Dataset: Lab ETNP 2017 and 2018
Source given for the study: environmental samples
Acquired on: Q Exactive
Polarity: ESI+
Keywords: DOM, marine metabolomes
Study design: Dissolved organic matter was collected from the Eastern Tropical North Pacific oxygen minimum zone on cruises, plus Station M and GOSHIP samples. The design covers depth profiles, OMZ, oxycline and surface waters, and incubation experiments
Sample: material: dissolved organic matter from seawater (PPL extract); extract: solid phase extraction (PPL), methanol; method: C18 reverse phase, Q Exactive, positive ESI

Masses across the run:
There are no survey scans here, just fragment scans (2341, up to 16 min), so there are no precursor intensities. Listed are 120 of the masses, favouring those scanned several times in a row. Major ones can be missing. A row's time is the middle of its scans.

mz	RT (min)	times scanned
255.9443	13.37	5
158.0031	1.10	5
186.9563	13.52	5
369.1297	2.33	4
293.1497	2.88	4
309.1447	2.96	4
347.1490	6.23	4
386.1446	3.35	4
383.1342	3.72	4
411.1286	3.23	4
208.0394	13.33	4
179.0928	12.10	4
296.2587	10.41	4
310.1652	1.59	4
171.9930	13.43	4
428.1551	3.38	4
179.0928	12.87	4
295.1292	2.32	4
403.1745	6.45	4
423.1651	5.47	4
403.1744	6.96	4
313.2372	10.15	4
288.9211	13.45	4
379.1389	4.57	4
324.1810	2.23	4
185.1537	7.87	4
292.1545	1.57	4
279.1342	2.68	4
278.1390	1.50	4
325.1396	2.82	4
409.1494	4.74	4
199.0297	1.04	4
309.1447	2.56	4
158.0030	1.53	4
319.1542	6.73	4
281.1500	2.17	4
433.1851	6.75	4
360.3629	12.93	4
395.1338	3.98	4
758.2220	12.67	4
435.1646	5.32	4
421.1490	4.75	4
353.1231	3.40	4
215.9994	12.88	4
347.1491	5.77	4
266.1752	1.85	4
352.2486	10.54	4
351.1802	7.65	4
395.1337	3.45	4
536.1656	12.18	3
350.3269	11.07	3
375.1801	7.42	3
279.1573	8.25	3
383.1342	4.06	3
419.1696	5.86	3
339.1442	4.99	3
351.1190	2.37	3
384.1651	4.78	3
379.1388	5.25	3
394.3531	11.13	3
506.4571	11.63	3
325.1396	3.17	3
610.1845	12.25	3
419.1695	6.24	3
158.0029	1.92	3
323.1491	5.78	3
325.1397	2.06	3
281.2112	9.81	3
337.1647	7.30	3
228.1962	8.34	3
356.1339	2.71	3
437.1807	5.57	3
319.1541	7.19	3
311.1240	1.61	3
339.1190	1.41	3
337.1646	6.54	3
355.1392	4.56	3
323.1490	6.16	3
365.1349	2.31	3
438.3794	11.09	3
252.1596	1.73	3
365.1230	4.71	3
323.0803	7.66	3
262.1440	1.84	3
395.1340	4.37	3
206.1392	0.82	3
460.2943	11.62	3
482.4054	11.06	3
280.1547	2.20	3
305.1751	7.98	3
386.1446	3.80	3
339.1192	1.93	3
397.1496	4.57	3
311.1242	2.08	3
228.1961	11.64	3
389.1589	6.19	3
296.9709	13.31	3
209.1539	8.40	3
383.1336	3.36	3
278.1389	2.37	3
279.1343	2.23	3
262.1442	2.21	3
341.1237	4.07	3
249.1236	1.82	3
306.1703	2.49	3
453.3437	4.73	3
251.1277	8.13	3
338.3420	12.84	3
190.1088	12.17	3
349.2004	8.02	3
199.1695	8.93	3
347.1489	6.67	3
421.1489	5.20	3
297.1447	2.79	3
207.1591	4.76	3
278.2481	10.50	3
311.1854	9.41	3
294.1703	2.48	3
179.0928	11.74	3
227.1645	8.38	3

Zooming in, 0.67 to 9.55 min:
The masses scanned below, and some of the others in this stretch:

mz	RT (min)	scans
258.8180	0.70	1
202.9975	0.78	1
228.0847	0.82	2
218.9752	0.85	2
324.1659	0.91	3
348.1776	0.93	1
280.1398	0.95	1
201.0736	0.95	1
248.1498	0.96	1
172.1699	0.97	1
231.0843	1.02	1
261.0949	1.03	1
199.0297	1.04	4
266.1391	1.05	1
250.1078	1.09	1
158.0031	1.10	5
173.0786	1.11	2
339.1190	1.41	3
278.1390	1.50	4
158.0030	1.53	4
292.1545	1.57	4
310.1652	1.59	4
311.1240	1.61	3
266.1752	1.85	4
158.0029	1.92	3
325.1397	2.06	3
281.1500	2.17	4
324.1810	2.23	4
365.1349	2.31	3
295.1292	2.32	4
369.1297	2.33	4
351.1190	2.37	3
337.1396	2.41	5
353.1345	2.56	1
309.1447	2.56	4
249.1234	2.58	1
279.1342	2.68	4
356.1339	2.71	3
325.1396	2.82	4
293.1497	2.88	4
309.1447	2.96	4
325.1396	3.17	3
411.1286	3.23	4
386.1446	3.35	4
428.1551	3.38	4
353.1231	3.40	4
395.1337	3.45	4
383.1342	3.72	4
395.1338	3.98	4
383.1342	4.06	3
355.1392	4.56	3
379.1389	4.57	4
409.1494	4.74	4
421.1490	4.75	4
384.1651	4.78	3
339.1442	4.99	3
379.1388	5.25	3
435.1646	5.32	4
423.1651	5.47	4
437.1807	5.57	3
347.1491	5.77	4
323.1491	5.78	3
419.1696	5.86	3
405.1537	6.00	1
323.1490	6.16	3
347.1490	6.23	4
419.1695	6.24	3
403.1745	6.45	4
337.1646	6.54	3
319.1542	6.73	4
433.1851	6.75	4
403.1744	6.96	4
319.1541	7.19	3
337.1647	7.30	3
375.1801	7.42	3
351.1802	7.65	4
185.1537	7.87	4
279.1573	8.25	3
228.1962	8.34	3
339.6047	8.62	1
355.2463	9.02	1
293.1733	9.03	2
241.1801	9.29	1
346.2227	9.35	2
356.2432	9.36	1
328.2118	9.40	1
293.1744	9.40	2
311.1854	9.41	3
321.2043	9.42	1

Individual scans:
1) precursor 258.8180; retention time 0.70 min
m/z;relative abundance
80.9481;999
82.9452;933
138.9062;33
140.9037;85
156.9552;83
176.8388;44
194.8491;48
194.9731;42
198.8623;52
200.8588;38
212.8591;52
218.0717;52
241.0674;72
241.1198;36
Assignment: Reads as inorganic or metal-containing ion. Estimated probability 0.80.

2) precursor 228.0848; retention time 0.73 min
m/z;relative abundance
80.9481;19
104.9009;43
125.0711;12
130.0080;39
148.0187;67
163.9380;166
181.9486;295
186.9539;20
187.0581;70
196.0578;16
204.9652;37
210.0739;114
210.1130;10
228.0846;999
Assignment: Tentative composition C8H15NNaO5+. A better scan would help confirm this.

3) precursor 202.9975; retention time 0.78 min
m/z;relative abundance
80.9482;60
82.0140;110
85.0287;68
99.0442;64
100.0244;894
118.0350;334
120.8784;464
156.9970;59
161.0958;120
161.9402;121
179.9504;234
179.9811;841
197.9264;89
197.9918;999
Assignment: Probably not a sample metabolite as such: magnesium adduct ion, MgC4H7N2O4S+. Estimated probability 0.50.

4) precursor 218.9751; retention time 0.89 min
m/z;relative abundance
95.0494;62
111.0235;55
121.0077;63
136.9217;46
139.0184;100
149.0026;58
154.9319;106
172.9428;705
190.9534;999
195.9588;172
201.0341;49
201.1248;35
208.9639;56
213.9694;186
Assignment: Reads as inorganic or metal-containing ion. Estimated probability 0.80.

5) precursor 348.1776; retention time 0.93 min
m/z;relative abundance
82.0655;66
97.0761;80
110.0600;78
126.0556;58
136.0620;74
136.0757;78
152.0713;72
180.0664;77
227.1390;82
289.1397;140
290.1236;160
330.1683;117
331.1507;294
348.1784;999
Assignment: Neutral losses: NH3 to 331.1507, H2O to 330.1683. Ranked ion formulas (unconfirmed): C14H26N3O7+, score 0.65. Top candidate: [M+H]+ of C14H25N3O7. Under C14H26N3O7+: fragment formulas: 331.1507 C14H23N2O7+, 290.1236 C12H20NO7+, 289.1397 C12H21N2O6+, 227.1390 C11H19N2O3+, 180.0664 C9H10NO3+, 152.0713 C8H10NO2+, 136.0757 C8H10NO+, 126.0556 C6H8NO2+, 110.0600 C6H8NO+, 97.0761 C5H9N2+, 82.0655 C5H8N+.

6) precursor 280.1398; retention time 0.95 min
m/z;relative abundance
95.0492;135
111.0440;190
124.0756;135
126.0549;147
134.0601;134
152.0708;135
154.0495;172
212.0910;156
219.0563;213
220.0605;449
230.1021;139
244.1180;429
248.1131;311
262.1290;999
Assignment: C11H22NO7+; most likely C11H21NO7 as [M+H]+. No structure assigned. Estimated probability 0.83.
Fragment ions: 95.0492: C6H7O+; 111.0440: C6H7O2+; 124.0756: C7H10NO+; 126.0549: C6H8NO2+; 134.0601: C8H8NO+; 152.0708: C8H10NO2+; 154.0495: C7H8NO3+; 212.0910: C10H14NO4+; 230.1021: C10H16NO5+; 244.1180: C11H18NO5+ (loss of 2 H2O); 248.1131: C10H18NO6+ (loss of CH4O); 262.1290: C11H20NO6+ (loss of H2O)

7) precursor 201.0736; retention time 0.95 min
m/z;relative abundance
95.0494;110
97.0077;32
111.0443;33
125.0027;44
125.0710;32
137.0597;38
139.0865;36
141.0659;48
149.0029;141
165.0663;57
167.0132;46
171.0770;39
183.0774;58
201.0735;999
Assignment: Tentative composition C7H14NaO5+. Another ion of the same compound would help confirm this.

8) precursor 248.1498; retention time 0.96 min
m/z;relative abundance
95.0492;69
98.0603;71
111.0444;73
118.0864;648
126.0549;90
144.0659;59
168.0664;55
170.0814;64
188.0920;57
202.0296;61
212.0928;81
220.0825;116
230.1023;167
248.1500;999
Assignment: Tentative composition C11H22NO5+. The call may need more than this one scan. Estimated probability 0.64.
Fragment ions: 95.0492: C6H7O+; 111.0444: C6H7O2+; 168.0664: C8H10NO3+; 170.0814: C8H12NO3+; 188.0920: C8H14NO4+ (loss of C3H8O); 248.1500: C11H22NO5+ (precursor)

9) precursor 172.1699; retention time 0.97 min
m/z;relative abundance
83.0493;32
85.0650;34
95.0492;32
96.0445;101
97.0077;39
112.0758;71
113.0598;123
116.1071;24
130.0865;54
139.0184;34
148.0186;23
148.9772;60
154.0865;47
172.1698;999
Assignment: Tentative composition C10H22NO+.

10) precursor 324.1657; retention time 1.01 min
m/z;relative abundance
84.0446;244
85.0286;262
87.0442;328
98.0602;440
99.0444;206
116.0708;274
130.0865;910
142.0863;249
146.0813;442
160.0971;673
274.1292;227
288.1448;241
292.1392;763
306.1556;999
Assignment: The ion is C13H26NO8+. A better scan would help confirm this. Estimated probability 0.97.
Fragment ions: 84.0446: C4H6NO+; 85.0286: C4H5O2+; 87.0442: C4H7O2+; 98.0602: C5H8NO+; 99.0444: C5H7O2+; 116.0708: C5H10NO2+; 130.0865: C6H12NO2+; 142.0863: C7H12NO2+; 146.0813: C6H12NO3+; 160.0971: C7H14NO3+; 274.1292: C12H20NO6+; 288.1448: C13H22NO6+ (loss of 2 H2O); 292.1392: C12H22NO7+ (loss of CH4O); 306.1556: C13H24NO7+ (loss of H2O)

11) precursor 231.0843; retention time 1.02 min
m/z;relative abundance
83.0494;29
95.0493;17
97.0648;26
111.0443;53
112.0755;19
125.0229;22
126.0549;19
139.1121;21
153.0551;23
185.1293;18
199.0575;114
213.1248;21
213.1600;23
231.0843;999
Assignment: Neutral losses: CH4O to 199.0575. Fragments with one fitting formula: 126.0549 C6H8NO2+, 112.0755 C6H10NO+, 95.0493 C6H7O+.

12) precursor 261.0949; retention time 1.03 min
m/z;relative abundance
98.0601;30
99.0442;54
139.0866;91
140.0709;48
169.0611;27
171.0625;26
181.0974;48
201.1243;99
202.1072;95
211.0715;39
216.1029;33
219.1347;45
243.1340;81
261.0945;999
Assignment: Fragments with one fitting formula: 169.0611 C7H9N2O3+, 140.0709 C7H10NO2+, 139.0866 C7H11N2O+, 99.0442 C5H7O2+, 98.0601 C5H8NO+.

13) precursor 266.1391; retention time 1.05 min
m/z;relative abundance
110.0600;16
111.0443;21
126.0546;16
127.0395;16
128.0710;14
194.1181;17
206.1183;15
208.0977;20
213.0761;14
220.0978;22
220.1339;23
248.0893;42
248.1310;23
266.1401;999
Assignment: Tentative composition C14H20NO4+. Estimated probability 0.84.
Fragment ions: 110.0600: C6H8NO+; 111.0443: C6H7O2+; 126.0546: C6H8NO2+; 127.0395: C6H7O3+; 128.0710: C6H10NO2+; 194.1181: C11H16NO2+ (loss of C3H4O2); 206.1183: C12H16NO2+ (loss of C2H4O2); 208.0977: C11H14NO3+ (loss of C3H6O); 220.0978: C12H14NO3+ (loss of C2H6O); 220.1339: C13H18NO2+ (loss of CH2O2); 266.1401: C14H20NO4+ (precursor)

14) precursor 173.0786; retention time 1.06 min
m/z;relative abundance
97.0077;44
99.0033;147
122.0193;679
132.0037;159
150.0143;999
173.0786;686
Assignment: Tentative composition C6H14NaO4+. A better scan would help confirm this. Some main peaks are unassigned, so the spectrum may be mixed.

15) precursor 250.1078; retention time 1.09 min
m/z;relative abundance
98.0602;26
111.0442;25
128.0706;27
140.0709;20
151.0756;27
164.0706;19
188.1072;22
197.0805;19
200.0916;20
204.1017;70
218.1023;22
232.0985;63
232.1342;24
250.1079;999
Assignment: Tentative composition C13H16NO4+. Estimated probability 0.75.
Fragment ions: 98.0602: C5H8NO+; 111.0442: C6H7O2+; 128.0706: C6H10NO2+; 140.0709: C7H10NO2+; 151.0756: C9H11O2+ (loss of C4H5NO2); 164.0706: C9H10NO2+ (loss of C4H6O2); 188.1072: C12H14NO+ (loss of CH2O3); 197.0805: C10H13O4+ (loss of C3H3N); 200.0916: C9H14NO4+ (loss of C4H2); 204.1017: C12H14NO2+ (loss of CH2O2); 250.1079: C13H16NO4+ (precursor)

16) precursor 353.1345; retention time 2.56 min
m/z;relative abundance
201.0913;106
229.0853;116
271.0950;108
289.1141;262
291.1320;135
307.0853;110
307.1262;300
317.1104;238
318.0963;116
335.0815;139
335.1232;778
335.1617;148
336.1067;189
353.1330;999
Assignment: Tentative composition C16H21N2O7+. Estimated probability 0.75.
Fragment ions: 201.0913: C13H13O2+; 229.0853: C14H13O3+; 335.1232: C16H19N2O6+ (loss of H2O); 353.1330: C16H21N2O7+ (precursor)

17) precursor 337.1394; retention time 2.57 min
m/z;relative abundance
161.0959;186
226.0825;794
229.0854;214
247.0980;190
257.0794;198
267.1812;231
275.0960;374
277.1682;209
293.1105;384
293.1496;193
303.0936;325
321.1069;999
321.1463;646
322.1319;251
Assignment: Tentative composition C16H21N2O6+. A better scan would help confirm this.

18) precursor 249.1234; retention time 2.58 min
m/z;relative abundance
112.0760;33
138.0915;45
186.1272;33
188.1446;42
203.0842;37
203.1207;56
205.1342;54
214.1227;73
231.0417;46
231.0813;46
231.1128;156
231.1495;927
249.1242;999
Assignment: The ion is C13H17N2O3+.

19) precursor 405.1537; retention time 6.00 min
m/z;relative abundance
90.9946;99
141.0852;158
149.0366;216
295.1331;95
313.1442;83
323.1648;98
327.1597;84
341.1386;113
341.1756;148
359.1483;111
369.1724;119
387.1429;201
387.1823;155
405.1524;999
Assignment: Probably not a sample metabolite as such: calcium adduct ion, CaC15H29N2O8+. Estimated probability 0.60.

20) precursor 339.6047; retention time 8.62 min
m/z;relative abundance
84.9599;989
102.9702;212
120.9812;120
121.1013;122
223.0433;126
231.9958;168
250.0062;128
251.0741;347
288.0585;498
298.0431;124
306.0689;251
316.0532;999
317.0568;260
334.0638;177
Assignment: Fragments with one fitting formula: 121.1013 C9H13+.

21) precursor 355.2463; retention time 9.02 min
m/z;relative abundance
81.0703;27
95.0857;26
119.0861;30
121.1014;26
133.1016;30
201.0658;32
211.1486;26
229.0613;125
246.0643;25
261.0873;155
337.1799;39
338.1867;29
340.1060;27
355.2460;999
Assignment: Tentative composition C18H36NaO5+. Another ion of the same compound would help confirm this.

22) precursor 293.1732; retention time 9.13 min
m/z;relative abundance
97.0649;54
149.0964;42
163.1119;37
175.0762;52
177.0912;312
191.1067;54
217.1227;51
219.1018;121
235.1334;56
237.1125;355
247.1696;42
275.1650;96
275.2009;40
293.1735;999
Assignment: Fragments with one fitting formula: 163.1119 C11H15O+, 149.0964 C10H13O+, 97.0649 C6H9O+.

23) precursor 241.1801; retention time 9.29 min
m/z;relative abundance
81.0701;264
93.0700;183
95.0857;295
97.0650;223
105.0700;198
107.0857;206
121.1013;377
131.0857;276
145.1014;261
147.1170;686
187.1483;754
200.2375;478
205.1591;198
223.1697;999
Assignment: A weak lead: FA 14:2;O, C14H24O3, [M+H]+. Estimated probability 0.51.
Fragment ions: 81.0701: C6H9+; 93.0700: C7H9+; 95.0857: C7H11+; 97.0650: C6H9O+; 105.0700: C8H9+; 107.0857: C8H11+; 121.1013: C9H13+; 131.0857: C10H11+; 145.1014: C11H13+; 147.1170: C11H15+; 187.1483: C14H19+ (loss of 3 H2O); 205.1591: C14H21O+ (loss of 2 H2O); 223.1697: C14H23O2+ (loss of H2O)

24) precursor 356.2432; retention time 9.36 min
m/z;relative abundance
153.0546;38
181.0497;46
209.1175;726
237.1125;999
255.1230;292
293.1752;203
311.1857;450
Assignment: C19H34NO5+; most likely C19H30O5 as [M+NH4]+. No structure assigned. Estimated probability 0.87.
Fragment ions: 181.0497: C9H9O4+; 209.1175: C12H17O3+; 255.1230: C13H19O5+; 293.1752: C17H25O4+; 311.1857: C17H27O5+ (loss of C2H7N)

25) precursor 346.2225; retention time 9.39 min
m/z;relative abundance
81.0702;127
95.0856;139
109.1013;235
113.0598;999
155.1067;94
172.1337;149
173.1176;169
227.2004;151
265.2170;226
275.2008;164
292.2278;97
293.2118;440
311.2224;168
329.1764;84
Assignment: Tentative composition C17H32NO6+. A better scan would help confirm this. Estimated probability 0.85.
Fragment ions: 81.0702: C6H9+; 95.0856: C7H11+; 109.1013: C8H13+; 113.0598: C6H9O2+; 155.1067: C9H15O2+; 172.1337: C9H18NO2+; 173.1176: C9H17O3+; 227.2004: C14H27O2+

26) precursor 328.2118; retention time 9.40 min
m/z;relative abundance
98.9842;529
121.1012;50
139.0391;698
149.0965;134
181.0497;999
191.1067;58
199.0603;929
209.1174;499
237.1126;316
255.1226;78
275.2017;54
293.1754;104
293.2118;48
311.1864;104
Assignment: C17H30NO5+; most likely C17H26O5 as [M+NH4]+. No structure assigned. Estimated probability 0.84.
Fragment ions: 121.1012: C9H13+; 139.0391: C7H7O3+; 149.0965: C10H13O+; 199.0603: C9H11O5+; 209.1174: C12H17O3+; 255.1226: C13H19O5+ (loss of C4H11N); 293.1754: C17H25O4+ (loss of H2O + NH3); 311.1864: C17H27O5+ (loss of NH3)

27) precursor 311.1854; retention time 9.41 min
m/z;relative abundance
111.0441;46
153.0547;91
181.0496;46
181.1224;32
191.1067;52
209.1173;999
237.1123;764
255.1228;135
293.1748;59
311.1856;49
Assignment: Elutes with scan 26, and together they fit one molecule, C17H26O5, as [M+NH4]+ there and [M+H]+ here. The ion is then C17H27O5+.
Fragment ions: 111.0441: C6H7O2+; 153.0547: C8H9O3+; 181.0496: C9H9O4+; 191.1067: C12H15O2+; 209.1173: C12H17O3+; 237.1123: C13H17O4+ (loss of C4H10O); 255.1228: C13H19O5+ (loss of C4H8); 293.1748: C17H25O4+ (loss of H2O); 311.1856: C17H27O5+ (precursor)

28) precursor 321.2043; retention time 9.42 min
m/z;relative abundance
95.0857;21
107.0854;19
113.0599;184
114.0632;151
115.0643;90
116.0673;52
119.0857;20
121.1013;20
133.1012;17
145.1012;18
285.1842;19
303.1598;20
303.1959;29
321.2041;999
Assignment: Tentative composition C17H30NaO4+. Another ion of the same compound would help confirm this.

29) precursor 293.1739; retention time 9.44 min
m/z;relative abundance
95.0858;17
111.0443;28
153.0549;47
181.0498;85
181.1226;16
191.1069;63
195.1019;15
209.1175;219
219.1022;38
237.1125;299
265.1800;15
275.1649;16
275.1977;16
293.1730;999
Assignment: Elutes with scan 26, and the two masses fit one molecule, C17H26O5, as [M+NH4]+ there and [M+H-H2O]+ here. Going by this scan only: Neutral losses: C4H8 to 237.1125. Fragments with one fitting formula: 153.0549 C8H9O3+, 111.0443 C6H7O2+, 95.0858 C7H11+.

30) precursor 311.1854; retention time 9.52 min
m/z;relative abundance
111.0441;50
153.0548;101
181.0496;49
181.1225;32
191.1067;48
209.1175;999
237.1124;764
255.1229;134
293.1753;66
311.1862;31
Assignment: Elutes with scan 26, and the two masses fit one molecule, C17H26O5, as [M+NH4]+ there and [M+H]+ here. So this ion is probably C17H27O5+.
Fragment ions: 111.0441: C6H7O2+; 153.0548: C8H9O3+; 181.0496: C9H9O4+; 191.1067: C12H15O2+; 209.1175: C12H17O3+; 237.1124: C13H17O4+ (loss of C4H10O); 255.1229: C13H19O5+ (loss of C4H8); 293.1753: C17H25O4+ (loss of H2O); 311.1862: C17H27O5+ (precursor)

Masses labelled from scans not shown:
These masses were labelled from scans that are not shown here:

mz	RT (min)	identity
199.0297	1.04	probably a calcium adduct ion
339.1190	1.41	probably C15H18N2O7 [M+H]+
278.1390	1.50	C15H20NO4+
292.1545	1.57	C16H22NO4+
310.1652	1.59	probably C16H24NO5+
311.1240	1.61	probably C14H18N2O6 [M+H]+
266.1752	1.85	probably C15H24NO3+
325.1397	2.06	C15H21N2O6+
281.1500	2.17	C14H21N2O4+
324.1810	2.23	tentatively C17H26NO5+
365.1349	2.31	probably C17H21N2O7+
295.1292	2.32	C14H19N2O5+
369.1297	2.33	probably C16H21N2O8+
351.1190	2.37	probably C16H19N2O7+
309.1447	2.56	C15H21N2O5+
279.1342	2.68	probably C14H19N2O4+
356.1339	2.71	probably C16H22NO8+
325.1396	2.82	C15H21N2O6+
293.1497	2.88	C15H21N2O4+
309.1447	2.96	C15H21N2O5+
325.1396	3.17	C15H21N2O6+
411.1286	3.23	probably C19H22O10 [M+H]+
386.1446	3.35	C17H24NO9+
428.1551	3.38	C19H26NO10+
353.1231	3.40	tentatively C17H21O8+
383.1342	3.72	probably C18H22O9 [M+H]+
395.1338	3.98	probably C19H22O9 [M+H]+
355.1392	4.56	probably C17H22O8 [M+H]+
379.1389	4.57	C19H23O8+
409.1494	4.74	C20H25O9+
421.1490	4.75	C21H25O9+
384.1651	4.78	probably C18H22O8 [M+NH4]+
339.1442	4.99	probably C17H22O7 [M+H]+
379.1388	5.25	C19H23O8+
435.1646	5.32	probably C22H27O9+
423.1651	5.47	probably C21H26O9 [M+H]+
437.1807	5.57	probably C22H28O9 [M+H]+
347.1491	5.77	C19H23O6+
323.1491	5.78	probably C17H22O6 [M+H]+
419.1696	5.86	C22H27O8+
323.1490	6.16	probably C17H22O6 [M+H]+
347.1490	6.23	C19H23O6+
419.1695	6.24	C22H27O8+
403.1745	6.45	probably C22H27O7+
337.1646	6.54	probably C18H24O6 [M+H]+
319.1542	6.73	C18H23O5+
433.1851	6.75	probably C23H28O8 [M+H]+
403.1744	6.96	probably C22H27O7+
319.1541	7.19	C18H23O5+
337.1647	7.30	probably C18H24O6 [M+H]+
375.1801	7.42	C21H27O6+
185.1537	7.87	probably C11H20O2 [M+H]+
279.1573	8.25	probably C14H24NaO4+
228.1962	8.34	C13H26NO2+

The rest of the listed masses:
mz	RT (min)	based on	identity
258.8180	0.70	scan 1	probably an inorganic or metal-containing ion
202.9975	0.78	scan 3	probably a magnesium adduct ion
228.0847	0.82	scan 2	tentatively C8H15NNaO5+
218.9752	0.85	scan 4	probably an inorganic or metal-containing ion
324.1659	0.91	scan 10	probably C13H26NO8+
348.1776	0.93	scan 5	unknown
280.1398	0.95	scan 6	probably C11H21NO7 [M+H]+
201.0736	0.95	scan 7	tentatively C7H14NaO5+
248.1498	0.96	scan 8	tentatively C11H22NO5+
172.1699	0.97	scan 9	tentatively C10H22NO+
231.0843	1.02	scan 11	unknown
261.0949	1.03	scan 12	unknown
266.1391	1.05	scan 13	tentatively C14H20NO4+
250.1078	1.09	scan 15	tentatively C13H16NO4+
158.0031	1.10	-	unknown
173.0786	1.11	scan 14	tentatively C6H14NaO4+ (the spectrum may be mixed)
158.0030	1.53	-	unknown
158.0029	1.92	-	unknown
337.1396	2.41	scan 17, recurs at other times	tentatively C16H21N2O6+ (perhaps background, or a peak's tail)
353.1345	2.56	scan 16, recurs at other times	tentatively C16H21N2O7+ (perhaps background, or a peak's tail)
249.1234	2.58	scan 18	probably C13H17N2O3+
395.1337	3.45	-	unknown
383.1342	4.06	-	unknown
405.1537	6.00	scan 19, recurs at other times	probably a calcium adduct ion (perhaps background, or a peak's tail)
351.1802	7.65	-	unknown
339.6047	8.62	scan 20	unknown
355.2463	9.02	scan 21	tentatively C18H36NaO5+
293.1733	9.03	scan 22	unknown
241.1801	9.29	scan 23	tentatively FA 14:2;O, C14H24O3 [M+H]+
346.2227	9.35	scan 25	tentatively C17H32NO6+
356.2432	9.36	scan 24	probably C19H30O5 [M+NH4]+
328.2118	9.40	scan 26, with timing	probably [M+NH4]+ of the molecule that gives 311.1854 (C17H26O5)
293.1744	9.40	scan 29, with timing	probably [M+H-H2O]+ of the molecule that gives 311.1854 (C17H26O5)
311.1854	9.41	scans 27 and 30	probably C17H26O5 [M+H]+
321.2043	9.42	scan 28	tentatively C17H30NaO4+

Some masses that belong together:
- At 9.41 min, 3 masses probably come from one molecule, C17H26O5: 311.1854 [M+H]+, 328.2118 [M+NH4]+ and 293.1744 [M+H-H2O]+.